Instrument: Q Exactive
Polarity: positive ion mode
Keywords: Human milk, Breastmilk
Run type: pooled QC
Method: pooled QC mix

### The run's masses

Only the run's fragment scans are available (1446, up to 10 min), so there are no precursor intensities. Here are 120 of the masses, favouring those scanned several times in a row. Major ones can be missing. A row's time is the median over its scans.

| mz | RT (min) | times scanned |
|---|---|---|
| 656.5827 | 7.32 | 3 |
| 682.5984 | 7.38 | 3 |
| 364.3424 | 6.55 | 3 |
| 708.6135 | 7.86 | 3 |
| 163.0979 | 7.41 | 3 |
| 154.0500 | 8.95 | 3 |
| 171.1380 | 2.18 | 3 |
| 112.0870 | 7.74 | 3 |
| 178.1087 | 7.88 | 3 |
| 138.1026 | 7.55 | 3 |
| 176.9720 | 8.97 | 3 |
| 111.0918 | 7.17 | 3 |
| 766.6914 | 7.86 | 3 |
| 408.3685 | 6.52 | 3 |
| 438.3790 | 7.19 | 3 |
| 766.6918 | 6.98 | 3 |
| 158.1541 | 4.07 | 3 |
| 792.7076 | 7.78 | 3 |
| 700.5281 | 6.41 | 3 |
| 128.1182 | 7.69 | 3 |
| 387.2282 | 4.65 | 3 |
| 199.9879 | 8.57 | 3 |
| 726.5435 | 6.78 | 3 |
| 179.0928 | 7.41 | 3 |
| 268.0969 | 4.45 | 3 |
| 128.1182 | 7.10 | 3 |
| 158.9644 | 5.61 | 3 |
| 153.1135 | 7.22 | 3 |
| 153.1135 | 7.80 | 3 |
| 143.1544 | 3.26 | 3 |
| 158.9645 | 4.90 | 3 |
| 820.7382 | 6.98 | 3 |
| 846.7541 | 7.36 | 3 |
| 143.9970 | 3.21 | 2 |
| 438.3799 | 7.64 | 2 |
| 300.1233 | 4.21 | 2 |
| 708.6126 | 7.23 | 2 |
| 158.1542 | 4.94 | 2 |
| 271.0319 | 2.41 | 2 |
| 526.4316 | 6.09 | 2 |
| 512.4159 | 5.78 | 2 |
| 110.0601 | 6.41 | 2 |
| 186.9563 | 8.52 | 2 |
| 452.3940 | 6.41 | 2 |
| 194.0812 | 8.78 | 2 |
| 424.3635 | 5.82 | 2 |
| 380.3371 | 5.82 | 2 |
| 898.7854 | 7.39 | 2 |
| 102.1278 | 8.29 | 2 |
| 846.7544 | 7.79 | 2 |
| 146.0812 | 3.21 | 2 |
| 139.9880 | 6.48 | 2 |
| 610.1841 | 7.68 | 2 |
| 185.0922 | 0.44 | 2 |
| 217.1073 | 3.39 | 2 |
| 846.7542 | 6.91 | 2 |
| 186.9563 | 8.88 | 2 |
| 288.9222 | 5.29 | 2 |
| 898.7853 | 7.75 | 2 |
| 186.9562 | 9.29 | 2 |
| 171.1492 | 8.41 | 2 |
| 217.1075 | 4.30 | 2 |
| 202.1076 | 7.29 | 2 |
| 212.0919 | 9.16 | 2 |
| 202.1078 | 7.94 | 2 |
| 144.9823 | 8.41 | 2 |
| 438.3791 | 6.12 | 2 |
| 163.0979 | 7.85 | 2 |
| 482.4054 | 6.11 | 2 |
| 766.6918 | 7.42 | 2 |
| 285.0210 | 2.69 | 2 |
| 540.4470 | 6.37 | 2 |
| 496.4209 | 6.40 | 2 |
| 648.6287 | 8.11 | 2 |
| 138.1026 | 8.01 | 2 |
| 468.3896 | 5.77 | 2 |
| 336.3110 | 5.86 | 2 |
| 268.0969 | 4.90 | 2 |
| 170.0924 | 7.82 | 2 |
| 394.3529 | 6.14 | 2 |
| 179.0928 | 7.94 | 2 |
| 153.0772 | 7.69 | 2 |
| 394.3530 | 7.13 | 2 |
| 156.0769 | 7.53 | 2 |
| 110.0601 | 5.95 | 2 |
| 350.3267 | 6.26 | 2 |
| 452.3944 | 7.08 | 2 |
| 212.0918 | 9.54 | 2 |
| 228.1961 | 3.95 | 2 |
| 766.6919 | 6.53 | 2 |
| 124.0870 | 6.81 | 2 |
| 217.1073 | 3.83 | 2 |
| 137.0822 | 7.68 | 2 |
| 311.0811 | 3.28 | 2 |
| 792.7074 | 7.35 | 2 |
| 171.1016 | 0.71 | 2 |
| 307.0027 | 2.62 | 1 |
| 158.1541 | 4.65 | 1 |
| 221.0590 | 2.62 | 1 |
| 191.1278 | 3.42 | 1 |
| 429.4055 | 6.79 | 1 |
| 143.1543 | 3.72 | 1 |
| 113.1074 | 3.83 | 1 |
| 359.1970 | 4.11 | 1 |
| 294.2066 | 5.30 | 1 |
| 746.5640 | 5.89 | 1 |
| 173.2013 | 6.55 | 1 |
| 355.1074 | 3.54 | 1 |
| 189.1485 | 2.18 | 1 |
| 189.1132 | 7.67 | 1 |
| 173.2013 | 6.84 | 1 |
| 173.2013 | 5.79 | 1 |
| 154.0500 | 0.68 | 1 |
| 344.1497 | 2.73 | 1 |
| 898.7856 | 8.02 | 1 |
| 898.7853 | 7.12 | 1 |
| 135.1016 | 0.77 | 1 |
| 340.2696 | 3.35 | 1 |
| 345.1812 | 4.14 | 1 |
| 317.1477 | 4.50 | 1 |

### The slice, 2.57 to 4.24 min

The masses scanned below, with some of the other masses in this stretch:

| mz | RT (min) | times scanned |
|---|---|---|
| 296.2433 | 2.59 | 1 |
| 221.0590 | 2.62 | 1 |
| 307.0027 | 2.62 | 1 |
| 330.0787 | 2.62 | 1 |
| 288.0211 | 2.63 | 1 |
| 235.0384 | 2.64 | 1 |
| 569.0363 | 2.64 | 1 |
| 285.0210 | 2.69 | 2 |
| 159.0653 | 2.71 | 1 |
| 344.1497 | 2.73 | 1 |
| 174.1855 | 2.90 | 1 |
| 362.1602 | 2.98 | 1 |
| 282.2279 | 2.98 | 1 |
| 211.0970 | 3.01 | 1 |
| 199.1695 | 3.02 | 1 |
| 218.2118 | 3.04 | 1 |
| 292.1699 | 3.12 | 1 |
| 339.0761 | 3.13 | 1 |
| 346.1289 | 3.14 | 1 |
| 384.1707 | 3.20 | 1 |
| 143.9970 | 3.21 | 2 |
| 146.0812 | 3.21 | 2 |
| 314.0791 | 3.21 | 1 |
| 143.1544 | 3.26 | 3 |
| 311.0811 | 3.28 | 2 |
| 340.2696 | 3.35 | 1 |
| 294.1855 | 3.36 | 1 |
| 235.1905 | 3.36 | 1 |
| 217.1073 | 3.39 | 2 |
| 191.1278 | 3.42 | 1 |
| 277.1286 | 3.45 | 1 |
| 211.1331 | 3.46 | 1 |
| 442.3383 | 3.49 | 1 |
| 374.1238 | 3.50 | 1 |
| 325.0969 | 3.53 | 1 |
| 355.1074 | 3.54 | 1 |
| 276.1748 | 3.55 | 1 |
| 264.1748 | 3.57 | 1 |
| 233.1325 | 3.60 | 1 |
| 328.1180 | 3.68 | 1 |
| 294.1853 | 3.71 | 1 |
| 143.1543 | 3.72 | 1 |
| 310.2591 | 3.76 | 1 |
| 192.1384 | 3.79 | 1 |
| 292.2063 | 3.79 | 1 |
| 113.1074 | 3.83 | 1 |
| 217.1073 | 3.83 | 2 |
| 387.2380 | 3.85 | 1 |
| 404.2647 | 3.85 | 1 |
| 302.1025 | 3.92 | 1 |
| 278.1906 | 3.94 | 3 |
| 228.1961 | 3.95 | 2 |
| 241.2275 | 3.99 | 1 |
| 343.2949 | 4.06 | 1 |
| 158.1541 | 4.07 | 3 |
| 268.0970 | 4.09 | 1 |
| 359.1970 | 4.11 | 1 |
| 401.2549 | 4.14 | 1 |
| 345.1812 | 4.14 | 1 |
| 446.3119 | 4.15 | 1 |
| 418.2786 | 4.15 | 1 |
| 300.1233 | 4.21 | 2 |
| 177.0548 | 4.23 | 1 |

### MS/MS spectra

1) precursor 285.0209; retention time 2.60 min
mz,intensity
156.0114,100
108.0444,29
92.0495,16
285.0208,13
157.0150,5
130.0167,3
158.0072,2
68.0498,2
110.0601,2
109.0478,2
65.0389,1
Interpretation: Sulfachloropyridazine, C10H9ClN4O2S, [M+H]+, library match (level 2). SMILES Nc1ccc(S(=O)(=O)Nc2ccc(Cl)nn2)cc1 Alternative with the same formula: Sulfaclozine (Nc1ccc(S(=O)(=O)Nc2cncc(Cl)n2)cc1). Belongs to Benzenoids / Benzene and substituted derivatives.
Annotated peaks: 92.0495 C6H6N+ | 108.0444 C6H6NO+ | 110.0601 C6H8NO+ | 130.0167 C4H5ClN3+ | 156.0114 C6H6NO2S+ | 285.0208 precursor

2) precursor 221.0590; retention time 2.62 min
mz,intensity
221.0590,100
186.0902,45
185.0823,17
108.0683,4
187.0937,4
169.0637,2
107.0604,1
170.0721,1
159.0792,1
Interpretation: C10H10ClN4+; most likely C10H9ClN4 as [M+H]+. No structure assigned.
Possible structures for C10H9ClN4 [M+H]+ (probability): 4-N-(6-chloropyridazin-3-yl)benzene-1,4-diamine, Nc1ccc(Nc2ccc(Cl)nn2)cc1: 0.29 | 4-N-(5-chloropyrimidin-2-yl)benzene-1,4-diamine, Nc1ccc(Nc2ncc(Cl)cn2)cc1: 0.04 | Nc1ccc(Nc2nccc(Cl)n2)cc1 (in silico): 0.03 | other: 0.64
Annotated peaks: 185.0823 C10H9N4+ | 186.0902 C10H10N4+• | 221.0590 precursor

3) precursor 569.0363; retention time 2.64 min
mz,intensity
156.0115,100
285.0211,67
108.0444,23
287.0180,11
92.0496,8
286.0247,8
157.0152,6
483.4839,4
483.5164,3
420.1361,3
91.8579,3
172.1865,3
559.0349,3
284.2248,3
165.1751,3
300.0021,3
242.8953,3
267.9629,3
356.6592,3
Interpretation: Elutes with scan 1, and the two masses fit one molecule, C10H9ClN4O2S, as [M+H]+ there and [2M+H]+ here. The ion is then C20H19Cl2N8O4S2+.
Annotated peaks: 92.0496 C6H6N+ | 108.0444 C6H6NO+

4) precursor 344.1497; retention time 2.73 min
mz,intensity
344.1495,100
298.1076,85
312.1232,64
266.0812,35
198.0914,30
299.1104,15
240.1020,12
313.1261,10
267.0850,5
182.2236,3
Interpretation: C19H22NO5+; most likely C19H21NO5 as [M+H]+. No structure assigned.
Annotated peaks: 198.0914 C13H12NO+ | 240.1020 C15H14NO2+ | 266.0812 C16H12NO3+ | 298.1076 C17H16NO4+ | 312.1232 C18H18NO4+ | 344.1495 precursor

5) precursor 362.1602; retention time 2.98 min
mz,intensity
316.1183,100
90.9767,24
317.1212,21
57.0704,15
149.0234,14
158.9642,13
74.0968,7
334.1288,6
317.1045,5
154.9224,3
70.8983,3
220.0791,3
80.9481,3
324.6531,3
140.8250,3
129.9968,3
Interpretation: C19H24NO6+; most likely C19H23NO6 as [M+H]+. No structure assigned.
Annotated peaks: 57.0704 C4H9+ | 74.0968 C4H12N+ | 149.0234 C8H5O3+ | 316.1183 C17H18NO5+ | 334.1288 C17H20NO6+

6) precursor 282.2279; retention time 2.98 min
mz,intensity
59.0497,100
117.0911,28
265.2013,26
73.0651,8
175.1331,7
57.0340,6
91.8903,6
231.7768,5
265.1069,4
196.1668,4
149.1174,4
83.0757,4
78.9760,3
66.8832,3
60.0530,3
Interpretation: C13H32NO5+; most likely C13H28O5 as [M+NH4]+. No structure assigned. Class: Organooxygen compounds.
Possible structures for C13H28O5 [M+NH4]+ (probability): 3-[3-[3-(3-methoxypropoxy)propoxy]propoxy]propan-1-ol, COCCCOCCCOCCCOCCCO: 0.10 | COCC(C)OCC(C)OCC(C)OCC(C)O: 0.06 | other: 0.84
Annotated peaks: 57.0340 C3H5O+ | 59.0497 C3H7O+ | 73.0651 C4H9O+ | 117.0911 C6H13O2+ | 265.2013 C13H29O5+

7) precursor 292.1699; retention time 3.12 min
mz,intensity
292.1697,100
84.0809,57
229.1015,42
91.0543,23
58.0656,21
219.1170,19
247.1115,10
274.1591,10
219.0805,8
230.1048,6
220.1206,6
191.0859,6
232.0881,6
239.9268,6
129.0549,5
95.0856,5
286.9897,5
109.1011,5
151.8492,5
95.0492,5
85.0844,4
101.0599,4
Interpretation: C20H22NO+; most likely C20H21NO as [M+H]+. No structure assigned. Class: Dibenzocycloheptenes.
Possible structures for C20H21NO [M+H]+ (probability): CN(C)CCC=C1c2ccccc2C2OC2c2ccccc21: 0.22 | CN(C)CCC=C1c2ccccc2CC(=O)c2ccccc21 (in silico): 0.06 | CN(C)CC1CC2=C(O1)c1ccccc1Cc1ccccc12: 0.03 | other: 0.69
Annotated peaks: 58.0656 C3H8N+ | 84.0809 C5H10N+ | 91.0543 C7H7+ | 95.0492 C6H7O+ | 95.0856 C7H11+ | 109.1011 C8H13+ | 191.0859 C15H11+ | 219.0805 C16H11O+ | 219.1170 C17H15+ | 229.1015 C18H13+ | 232.0881 C17H12O+• | 247.1115 C18H15O+ | 274.1591 C20H20N+ | 292.1697 precursor

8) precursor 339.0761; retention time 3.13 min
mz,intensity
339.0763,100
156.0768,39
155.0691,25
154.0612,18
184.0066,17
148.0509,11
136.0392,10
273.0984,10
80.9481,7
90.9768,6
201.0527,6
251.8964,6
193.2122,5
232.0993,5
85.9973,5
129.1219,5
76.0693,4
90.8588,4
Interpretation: C13H15N4O5S+; most likely C13H14N4O5S as [M+H]+. No structure assigned. Class: Benzene and substituted derivatives.
Possible structures for C13H14N4O5S [M+H]+ (probability): COc1cc(NS(=O)(=O)c2ccc(NC=O)cc2)nc(OC)n1: 0.48 | COc1cc(OC)nc(NS(=O)(=O)c2ccc(NC=O)cc2)n1 (in silico): 0.07 | other: 0.45
Annotated peaks: 136.0392 C7H6NO2+ | 148.0509 C7H6N3O+ | 154.0612 C6H8N3O2+ | 155.0691 C6H9N3O2+• | 156.0768 C6H10N3O2+ | 184.0066 C7H6NO3S+ | 201.0527 C10H7N3O2+• | 273.0984 C13H13N4O3+ | 339.0763 precursor

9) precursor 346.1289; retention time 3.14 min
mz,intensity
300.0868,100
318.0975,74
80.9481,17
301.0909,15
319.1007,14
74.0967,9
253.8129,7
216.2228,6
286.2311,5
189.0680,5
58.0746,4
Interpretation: C18H20NO6+; most likely C18H19NO6 as [M+H]+. No structure assigned.
Annotated peaks: 74.0967 C4H12N+ | 300.0868 C16H14NO5+ | 318.0975 C16H16NO6+

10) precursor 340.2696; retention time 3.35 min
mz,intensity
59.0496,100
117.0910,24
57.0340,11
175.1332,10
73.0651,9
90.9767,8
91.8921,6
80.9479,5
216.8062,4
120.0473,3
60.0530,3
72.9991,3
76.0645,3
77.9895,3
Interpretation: C16H38NO6+; most likely C16H34O6 as [M+NH4]+. No structure assigned. Class: Organooxygen compounds.
Possible structures for C16H34O6 [M+NH4]+ (probability): COCC(C)OCC(C)OCC(C)OCC(C)OCC(C)O: 0.10 | COC(C)COC(C)COC(C)COC(C)COC(C)CO: 0.10 | other: 0.80
Annotated peaks: 57.0340 C3H5O+ | 59.0496 C3H7O+ | 73.0651 C4H9O+ | 117.0910 C6H13O2+ | 175.1332 C9H19O3+

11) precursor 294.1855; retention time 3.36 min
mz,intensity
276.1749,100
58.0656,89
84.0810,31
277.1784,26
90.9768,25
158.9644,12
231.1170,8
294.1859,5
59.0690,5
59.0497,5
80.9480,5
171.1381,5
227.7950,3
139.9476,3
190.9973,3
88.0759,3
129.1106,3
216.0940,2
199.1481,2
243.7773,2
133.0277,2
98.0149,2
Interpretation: C20H24NO+; most likely C20H23NO as [M+H]+. No structure assigned. Class: Dibenzocycloheptenes.
Annotated peaks: 58.0656 C3H8N+ | 59.0497 C3H7O+ | 84.0810 C5H10N+ | 231.1170 C18H15+ | 276.1749 C20H22N+ | 294.1859 precursor

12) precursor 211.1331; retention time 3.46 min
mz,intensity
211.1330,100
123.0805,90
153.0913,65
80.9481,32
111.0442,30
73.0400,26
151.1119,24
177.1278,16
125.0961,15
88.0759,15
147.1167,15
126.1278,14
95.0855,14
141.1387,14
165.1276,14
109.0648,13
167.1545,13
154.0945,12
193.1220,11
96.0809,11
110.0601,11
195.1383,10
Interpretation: Composition C12H19O3+; not identified further.
Annotated peaks: 95.0855 C7H11+ | 109.0648 C7H9O+ | 111.0442 C6H7O2+ | 123.0805 C8H11O+ | 125.0961 C8H13O+ | 147.1167 C11H15+ | 151.1119 C10H15O+ | 153.0913 C9H13O2+ | 165.1276 C11H17O+ | 193.1220 C12H17O2+ | 211.1330 precursor

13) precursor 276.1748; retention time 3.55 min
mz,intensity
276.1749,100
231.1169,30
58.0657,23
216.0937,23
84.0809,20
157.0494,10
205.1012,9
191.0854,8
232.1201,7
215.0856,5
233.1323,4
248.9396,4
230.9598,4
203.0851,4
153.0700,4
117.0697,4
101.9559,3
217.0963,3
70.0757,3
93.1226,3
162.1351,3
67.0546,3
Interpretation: C20H22N+; most likely C20H21N as [M+H]+. No structure assigned. Class: Dibenzocycloheptenes.
Possible structures for C20H21N [M+H]+ (probability): cyclobenzaprine, CN(C)CCC=C1c2ccccc2C=Cc2ccccc21: 0.45 | CN(C)CCC=C1C=c2ccccc2=Cc2ccccc21: 0.06 | other: 0.49
Annotated peaks: 58.0657 C3H8N+ | 67.0546 C5H7+ | 84.0809 C5H10N+ | 117.0697 C9H9+ | 153.0700 C12H9+ | 191.0854 C15H11+ | 203.0851 C16H11+ | 205.1012 C16H13+ | 216.0937 C17H12+• | 231.1169 C18H15+ | 233.1323 C18H17+ | 276.1749 precursor

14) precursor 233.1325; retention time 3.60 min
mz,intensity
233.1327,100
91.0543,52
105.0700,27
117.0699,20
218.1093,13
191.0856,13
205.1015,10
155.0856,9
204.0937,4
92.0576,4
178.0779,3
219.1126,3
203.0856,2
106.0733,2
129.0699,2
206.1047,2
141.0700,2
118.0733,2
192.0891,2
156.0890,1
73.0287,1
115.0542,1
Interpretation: Composition C18H17+; not identified further.
Annotated peaks: 91.0543 C7H7+ | 105.0700 C8H9+ | 117.0699 C9H9+ | 129.0699 C10H9+ | 155.0856 C12H11+ | 191.0856 C15H11+ | 203.0856 C16H11+ | 205.1015 C16H13+ | 218.1093 C17H14+• | 233.1327 precursor

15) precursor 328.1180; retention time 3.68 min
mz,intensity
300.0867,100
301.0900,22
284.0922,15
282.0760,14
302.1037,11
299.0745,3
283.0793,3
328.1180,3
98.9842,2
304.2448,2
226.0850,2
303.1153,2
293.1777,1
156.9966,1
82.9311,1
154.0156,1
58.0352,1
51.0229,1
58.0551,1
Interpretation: C18H18NO5+; most likely C18H17NO5 as [M+H]+. No structure assigned.
Annotated peaks: 282.0760 C16H12NO4+ | 284.0922 C16H14NO4+ | 300.0867 C16H14NO5+ | 328.1180 precursor

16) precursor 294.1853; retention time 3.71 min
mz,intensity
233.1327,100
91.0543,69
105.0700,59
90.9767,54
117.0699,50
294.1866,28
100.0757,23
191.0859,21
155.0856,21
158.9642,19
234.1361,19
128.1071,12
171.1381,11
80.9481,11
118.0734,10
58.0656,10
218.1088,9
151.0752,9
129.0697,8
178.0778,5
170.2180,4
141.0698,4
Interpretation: Likely Amitriptylinoxide, C[N+](C)([O-])CCC=C1c2ccccc2CCc2ccccc21 (C20H23NO, [M+H]+). Class: Dibenzocycloheptenes.
Possible structures for C20H23NO [M+H]+ (probability): Amitriptylinoxide, C[N+](C)([O-])CCC=C1c2ccccc2CCc2ccccc21: 0.79 | other: 0.21
Annotated peaks: 58.0656 C3H8N+ dimethyliminium | 91.0543 C7H7+ benzyl/tropylium | 100.0757 C5H10NO+ | 105.0700 C8H9+ | 117.0699 C9H9+ | 128.1071 C7H14NO+ | 129.0697 C10H9+ | 141.0698 C11H9+ | 155.0856 C12H11+ | 191.0859 C15H11+ | 233.1327 C18H17+ (piece *CCC=C1c2ccccc2CCc2ccccc21) | 294.1866 precursor

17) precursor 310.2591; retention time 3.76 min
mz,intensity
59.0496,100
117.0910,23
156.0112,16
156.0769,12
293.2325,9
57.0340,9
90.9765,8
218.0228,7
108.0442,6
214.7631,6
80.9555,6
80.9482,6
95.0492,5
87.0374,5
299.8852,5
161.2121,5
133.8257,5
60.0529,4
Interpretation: C15H36NO5+; most likely C15H32O5 as [M+NH4]+. No structure assigned. Class: Organooxygen compounds.
Possible structures for C15H32O5 [M+NH4]+ (probability): CC(O)COC(C)COC(C)COC(C)COC(C)C: 0.26 | 2-[2-[2-(2-propoxypropoxy)propoxy]propoxy]propan-1-ol, CCCOC(C)COC(C)COC(C)COC(C)CO (in silico): 0.08 | CCCOCC(C)OCC(C)OCC(C)OCC(C)O: 0.07 | CC(C)OC(C)COC(C)COC(C)COC(C)CO: 0.05 | other: 0.54
Annotated peaks: 57.0340 C3H5O+ | 59.0496 C3H7O+ | 95.0492 C6H7O+ | 117.0910 C6H13O2+ | 293.2325 C15H33O5+

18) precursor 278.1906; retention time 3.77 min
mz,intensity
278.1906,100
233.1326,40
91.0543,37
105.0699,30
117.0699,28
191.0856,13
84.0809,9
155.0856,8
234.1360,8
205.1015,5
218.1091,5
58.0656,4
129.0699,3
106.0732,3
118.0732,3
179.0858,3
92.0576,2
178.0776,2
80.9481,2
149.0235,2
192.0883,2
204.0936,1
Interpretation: Composition C20H24N+; not identified further. Class: Dibenzocycloheptenes.
Annotated peaks: 58.0656 C3H8N+ | 84.0809 C5H10N+ | 91.0543 C7H7+ | 105.0699 C8H9+ | 117.0699 C9H9+ | 129.0699 C10H9+ | 155.0856 C12H11+ | 179.0858 C14H11+ | 191.0856 C15H11+ | 205.1015 C16H13+ | 218.1091 C17H14+• | 233.1326 C18H17+ | 278.1906 precursor

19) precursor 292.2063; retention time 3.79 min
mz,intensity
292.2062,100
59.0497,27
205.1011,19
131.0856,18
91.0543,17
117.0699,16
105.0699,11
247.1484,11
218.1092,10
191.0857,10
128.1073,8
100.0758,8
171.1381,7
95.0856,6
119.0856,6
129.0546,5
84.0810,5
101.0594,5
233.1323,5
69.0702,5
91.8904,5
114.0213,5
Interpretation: C21H26N+; most likely C21H25N as [M+H]+. No structure assigned.
Possible structures for C21H25N [M+H]+ (probability): Melitracen, CN(C)CCC=C1c2ccccc2C(C)(C)c2ccccc21: 0.12 | CN(C)CCCC12CCC(c3ccccc31)c1ccccc12: 0.08 | CN(C)CCCC1c2ccccc2C2CC2c2ccccc21: 0.05 | CC1Cc2ccccc2C(=CCCN(C)C)c2ccccc21: 0.03 | other: 0.72
Annotated peaks: 69.0702 C5H9+ | 84.0810 C5H10N+ | 91.0543 C7H7+ | 95.0856 C7H11+ | 105.0699 C8H9+ | 117.0699 C9H9+ | 119.0856 C9H11+ | 131.0856 C10H11+ | 191.0857 C15H11+ | 205.1011 C16H13+ | 218.1092 C17H14+• | 233.1323 C18H17+ | 247.1484 C19H19+ | 292.2062 precursor

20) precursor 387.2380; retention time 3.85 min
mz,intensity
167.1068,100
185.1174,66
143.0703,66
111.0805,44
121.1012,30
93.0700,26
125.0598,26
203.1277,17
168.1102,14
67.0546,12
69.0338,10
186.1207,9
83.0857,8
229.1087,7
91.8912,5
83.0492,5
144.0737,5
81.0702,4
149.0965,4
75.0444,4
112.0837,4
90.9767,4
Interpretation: C20H34O7, seen as [M+H]+. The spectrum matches 2-[5-[2-[2-[5-(2-hydroxypropyl)oxolan-2-yl]propanoyloxy]propyl]oxolan-2-yl]propanoic acid, CC(O)CC1CCC(C(C)C(=O)OC(C)CC2CCC(C(C)C(=O)O)O2)O1 (MSI level 2). (Organic acids and derivatives > Carboxylic acids and derivatives).
Annotated peaks: 67.0546 C5H7+ | 69.0338 C4H5O+ | 75.0444 C3H7O2+ | 81.0702 C6H9+ | 83.0492 C5H7O+ | 83.0857 C6H11+ | 93.0700 C7H9+ | 111.0805 C7H11O+ | 121.1012 C9H13+ | 125.0598 C7H9O2+ | 143.0703 C7H11O3+ (piece *C1CCC(C(C)C(=O)O)O1) | 149.0965 C10H13O+ | 167.1068 C10H15O2+ | 185.1174 C10H17O3+ | 203.1277 C10H19O4+

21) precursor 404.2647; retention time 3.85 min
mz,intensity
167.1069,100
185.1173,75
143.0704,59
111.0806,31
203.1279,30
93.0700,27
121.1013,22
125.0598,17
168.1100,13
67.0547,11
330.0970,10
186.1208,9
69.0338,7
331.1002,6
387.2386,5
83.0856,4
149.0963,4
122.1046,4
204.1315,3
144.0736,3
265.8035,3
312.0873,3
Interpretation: Elutes with scan 20, and the two masses fit one molecule, C20H34O7, as [M+H]+ there and [M+NH4]+ here. [M+NH4]+, C20H34O7, C(=O)(O)C(C)C1CCC(CC(C)OC(=O)C(C)C2CCC(CC(C)O)O2)O1, 2-[5-[2-[2-[5-(2-hydroxypropyl)oxolan-2-yl]propanoyloxy]propyl]oxolan-2-yl]propanoic acid [level 2]. Belongs to Organic acids and derivatives / Carboxylic acids and derivatives.
Annotated peaks: 67.0547 C5H7+ | 69.0338 C4H5O+ | 93.0700 C7H9+ | 111.0806 C7H11O+ | 121.1013 C9H13+ | 125.0598 C7H9O2+ | 143.0704 C7H11O3+ (piece *C1CCC(C(C)C(=O)O)O1) | 149.0963 C10H13O+ | 167.1069 C10H15O2+ | 185.1173 C10H17O3+ | 203.1279 C10H19O4+

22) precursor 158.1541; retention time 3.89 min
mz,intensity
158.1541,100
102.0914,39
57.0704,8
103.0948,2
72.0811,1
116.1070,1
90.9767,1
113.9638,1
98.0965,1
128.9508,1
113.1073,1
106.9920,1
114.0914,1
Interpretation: C9H20NO+; most likely C9H19NO as [M+H]+. No structure assigned.
Annotated peaks: 57.0704 C4H9+ | 102.0914 C5H12NO+ | 158.1541 precursor

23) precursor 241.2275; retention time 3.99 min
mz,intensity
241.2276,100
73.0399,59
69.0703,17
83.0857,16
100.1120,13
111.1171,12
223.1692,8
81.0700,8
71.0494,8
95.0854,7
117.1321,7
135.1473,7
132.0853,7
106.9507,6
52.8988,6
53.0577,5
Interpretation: Composition C14H29N2O+; not identified further.
Annotated peaks: 69.0703 C5H9+ | 71.0494 C4H7O+ | 73.0399 C2H5N2O+ | 81.0700 C6H9+ | 83.0857 C6H11+ | 95.0854 C7H11+ | 100.1120 C6H14N+ | 111.1171 C8H15+ | 241.2276 precursor

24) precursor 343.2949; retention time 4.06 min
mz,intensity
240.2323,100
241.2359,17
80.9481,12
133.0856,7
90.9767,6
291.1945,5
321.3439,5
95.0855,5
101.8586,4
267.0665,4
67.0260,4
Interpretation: Composition C19H39N2O3+; not identified further. Class: Carboxylic acids and derivatives.
Annotated peaks: 95.0855 C7H11+ | 240.2323 C15H30NO+

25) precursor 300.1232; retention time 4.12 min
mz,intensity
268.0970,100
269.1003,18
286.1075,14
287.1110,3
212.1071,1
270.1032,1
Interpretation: C17H18NO4+; most likely C17H17NO4 as [M+H]+. No structure assigned. Class: Coumarins and derivatives.
Possible structures for C17H17NO4 [M+H]+ (probability): COC(=O)c1cc2cc3c4c(c2oc1=O)CCCN4CCC3 (in silico): 0.20 | other: 0.80
Annotated peaks: 268.0970 C16H14NO3+ | 286.1075 C16H16NO4+

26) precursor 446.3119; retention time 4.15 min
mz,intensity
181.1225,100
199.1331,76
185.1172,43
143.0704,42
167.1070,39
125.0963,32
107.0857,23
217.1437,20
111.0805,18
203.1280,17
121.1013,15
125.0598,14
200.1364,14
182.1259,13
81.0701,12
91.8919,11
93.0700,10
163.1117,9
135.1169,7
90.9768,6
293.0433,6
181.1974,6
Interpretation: C23H44NO7+; most likely C23H40O7 as [M+NH4]+. No structure assigned. Class: Carboxylic acids and derivatives.
Annotated peaks: 81.0701 C6H9+ | 93.0700 C7H9+ | 107.0857 C8H11+ | 111.0805 C7H11O+ | 121.1013 C9H13+ | 125.0598 C7H9O2+ | 125.0963 C8H13O+ | 135.1169 C10H15+ | 143.0704 C7H11O3+ | 163.1117 C11H15O+ | 167.1070 C10H15O2+ | 181.1225 C11H17O2+ | 185.1172 C10H17O3+ | 199.1331 C11H19O3+ | 203.1280 C10H19O4+ | 217.1437 C11H21O4+

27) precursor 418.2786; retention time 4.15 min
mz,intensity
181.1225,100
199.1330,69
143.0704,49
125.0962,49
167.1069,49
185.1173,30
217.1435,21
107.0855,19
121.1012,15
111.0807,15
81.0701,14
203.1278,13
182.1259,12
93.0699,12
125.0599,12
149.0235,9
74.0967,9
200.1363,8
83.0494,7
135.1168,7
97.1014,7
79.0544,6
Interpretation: Composition C21H40NO7+; not identified further. Class: Carboxylic acids and derivatives.
Annotated peaks: 79.0544 C6H7+ | 81.0701 C6H9+ | 83.0494 C5H7O+ | 93.0699 C7H9+ | 97.1014 C7H13+ | 107.0855 C8H11+ | 111.0807 C7H11O+ | 121.1012 C9H13+ | 125.0599 C7H9O2+ | 125.0962 C8H13O+ | 135.1168 C10H15+ | 143.0704 C7H11O3+ | 149.0235 C8H5O3+ | 167.1069 C10H15O2+ | 181.1225 C11H17O2+ | 185.1173 C10H17O3+ | 199.1330 C11H19O3+ | 203.1278 C10H19O4+ | 217.1435 C11H21O4+

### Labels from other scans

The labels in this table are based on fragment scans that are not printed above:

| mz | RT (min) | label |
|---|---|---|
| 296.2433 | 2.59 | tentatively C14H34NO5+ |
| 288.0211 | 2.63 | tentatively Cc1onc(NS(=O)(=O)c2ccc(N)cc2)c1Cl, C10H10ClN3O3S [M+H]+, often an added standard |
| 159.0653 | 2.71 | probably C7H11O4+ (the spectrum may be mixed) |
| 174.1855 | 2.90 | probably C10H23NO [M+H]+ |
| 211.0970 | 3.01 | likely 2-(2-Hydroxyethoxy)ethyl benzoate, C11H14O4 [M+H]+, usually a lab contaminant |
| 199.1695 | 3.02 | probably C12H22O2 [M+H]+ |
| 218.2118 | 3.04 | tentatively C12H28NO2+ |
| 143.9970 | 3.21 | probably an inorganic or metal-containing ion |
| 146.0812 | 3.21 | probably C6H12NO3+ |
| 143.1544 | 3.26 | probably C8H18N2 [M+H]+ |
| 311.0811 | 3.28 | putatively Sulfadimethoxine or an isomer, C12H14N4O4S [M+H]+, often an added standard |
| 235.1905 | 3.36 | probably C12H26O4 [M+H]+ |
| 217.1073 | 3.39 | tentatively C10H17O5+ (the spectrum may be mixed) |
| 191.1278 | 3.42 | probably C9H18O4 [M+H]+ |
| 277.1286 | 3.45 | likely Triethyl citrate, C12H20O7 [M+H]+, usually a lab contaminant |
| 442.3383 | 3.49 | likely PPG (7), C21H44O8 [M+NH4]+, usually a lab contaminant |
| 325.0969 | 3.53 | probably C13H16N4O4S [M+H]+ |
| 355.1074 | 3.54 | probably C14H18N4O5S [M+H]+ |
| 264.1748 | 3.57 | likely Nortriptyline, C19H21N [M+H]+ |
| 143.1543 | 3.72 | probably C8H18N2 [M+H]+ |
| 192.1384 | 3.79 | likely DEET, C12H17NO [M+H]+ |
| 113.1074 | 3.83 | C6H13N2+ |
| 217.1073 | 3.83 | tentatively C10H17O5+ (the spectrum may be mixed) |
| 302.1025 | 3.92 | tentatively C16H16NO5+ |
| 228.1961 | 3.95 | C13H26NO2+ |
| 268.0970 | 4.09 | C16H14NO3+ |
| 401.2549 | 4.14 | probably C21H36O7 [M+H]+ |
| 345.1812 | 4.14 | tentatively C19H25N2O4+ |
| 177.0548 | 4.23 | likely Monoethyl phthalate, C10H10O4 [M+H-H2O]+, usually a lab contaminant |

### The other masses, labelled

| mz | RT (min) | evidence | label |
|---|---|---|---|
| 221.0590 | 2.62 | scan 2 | probably C10H9ClN4 [M+H]+ |
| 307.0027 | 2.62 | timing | probably [M+Na]+ of the molecule that gives 285.0210 (putatively Sulfachloropyridazine or an isomer), often an added standard |
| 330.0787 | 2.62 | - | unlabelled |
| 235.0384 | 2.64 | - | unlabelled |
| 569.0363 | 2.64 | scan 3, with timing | probably [2M+H]+ of the molecule that gives 285.0210 (putatively Sulfachloropyridazine or an isomer), often an added standard |
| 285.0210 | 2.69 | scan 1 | putatively Sulfachloropyridazine or an isomer, C10H9ClN4O2S [M+H]+, often an added standard |
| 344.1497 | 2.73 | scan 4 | probably C19H21NO5 [M+H]+ |
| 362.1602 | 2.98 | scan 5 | probably C19H23NO6 [M+H]+ |
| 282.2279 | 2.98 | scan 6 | probably C13H28O5 [M+NH4]+ |
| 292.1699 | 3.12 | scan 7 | probably C20H21NO [M+H]+ |
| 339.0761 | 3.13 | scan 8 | probably C13H14N4O5S [M+H]+ |
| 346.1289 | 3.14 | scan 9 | probably C18H19NO6 [M+H]+ |
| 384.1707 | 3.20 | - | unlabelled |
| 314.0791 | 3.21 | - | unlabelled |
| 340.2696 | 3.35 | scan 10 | probably C16H34O6 [M+NH4]+ |
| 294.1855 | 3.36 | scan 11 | probably C20H23NO [M+H]+ |
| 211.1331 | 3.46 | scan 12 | C12H19O3+ |
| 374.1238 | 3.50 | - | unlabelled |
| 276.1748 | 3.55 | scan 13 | probably C20H21N [M+H]+ |
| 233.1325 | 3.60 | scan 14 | C18H17+ |
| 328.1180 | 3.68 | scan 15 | probably C18H17NO5 [M+H]+ |
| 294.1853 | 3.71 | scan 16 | likely Amitriptylinoxide, C20H23NO [M+H]+ |
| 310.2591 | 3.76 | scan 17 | probably C15H32O5 [M+NH4]+ |
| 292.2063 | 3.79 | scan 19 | probably C21H25N [M+H]+ |
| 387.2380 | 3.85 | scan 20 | putatively 2-[5-[2-[2-[5-(2-hydroxypropyl)oxolan-2-yl]propanoyloxy]propyl]oxolan-2-yl]propanoic acid, C20H34O7 [M+H]+ |
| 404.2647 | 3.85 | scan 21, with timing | probably [M+NH4]+ of the molecule that gives 387.2380 (C20H34O7) |
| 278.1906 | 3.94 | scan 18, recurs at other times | C20H24N+ (perhaps background, or a peak's tail) |
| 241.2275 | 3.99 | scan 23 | C14H29N2O+ |
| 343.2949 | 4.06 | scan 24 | C19H39N2O3+ |
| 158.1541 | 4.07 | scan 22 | probably C9H19NO [M+H]+ |
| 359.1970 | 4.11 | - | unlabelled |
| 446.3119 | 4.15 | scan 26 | probably C23H40O7 [M+NH4]+ |
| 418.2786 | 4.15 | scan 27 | C21H40NO7+ |
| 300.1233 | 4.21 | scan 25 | probably C17H17NO4 [M+H]+ |

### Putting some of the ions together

- At 2.69 min, 3 masses probably come from one molecule, putatively Sulfachloropyridazine or an isomer (C10H9ClN4O2S), often an added standard: 285.0210 [M+H]+, 307.0027 [M+Na]+ and 569.0363 [2M+H]+.
- At 3.85 min, 2 masses probably come from one molecule, putatively 2-[5-[2-[2-[5-(2-hydroxypropyl)oxolan-2-yl]propanoyloxy]propyl]oxolan-2-yl]propanoic acid (C20H34O7): 387.2380 [M+H]+ and 404.2647 [M+NH4]+.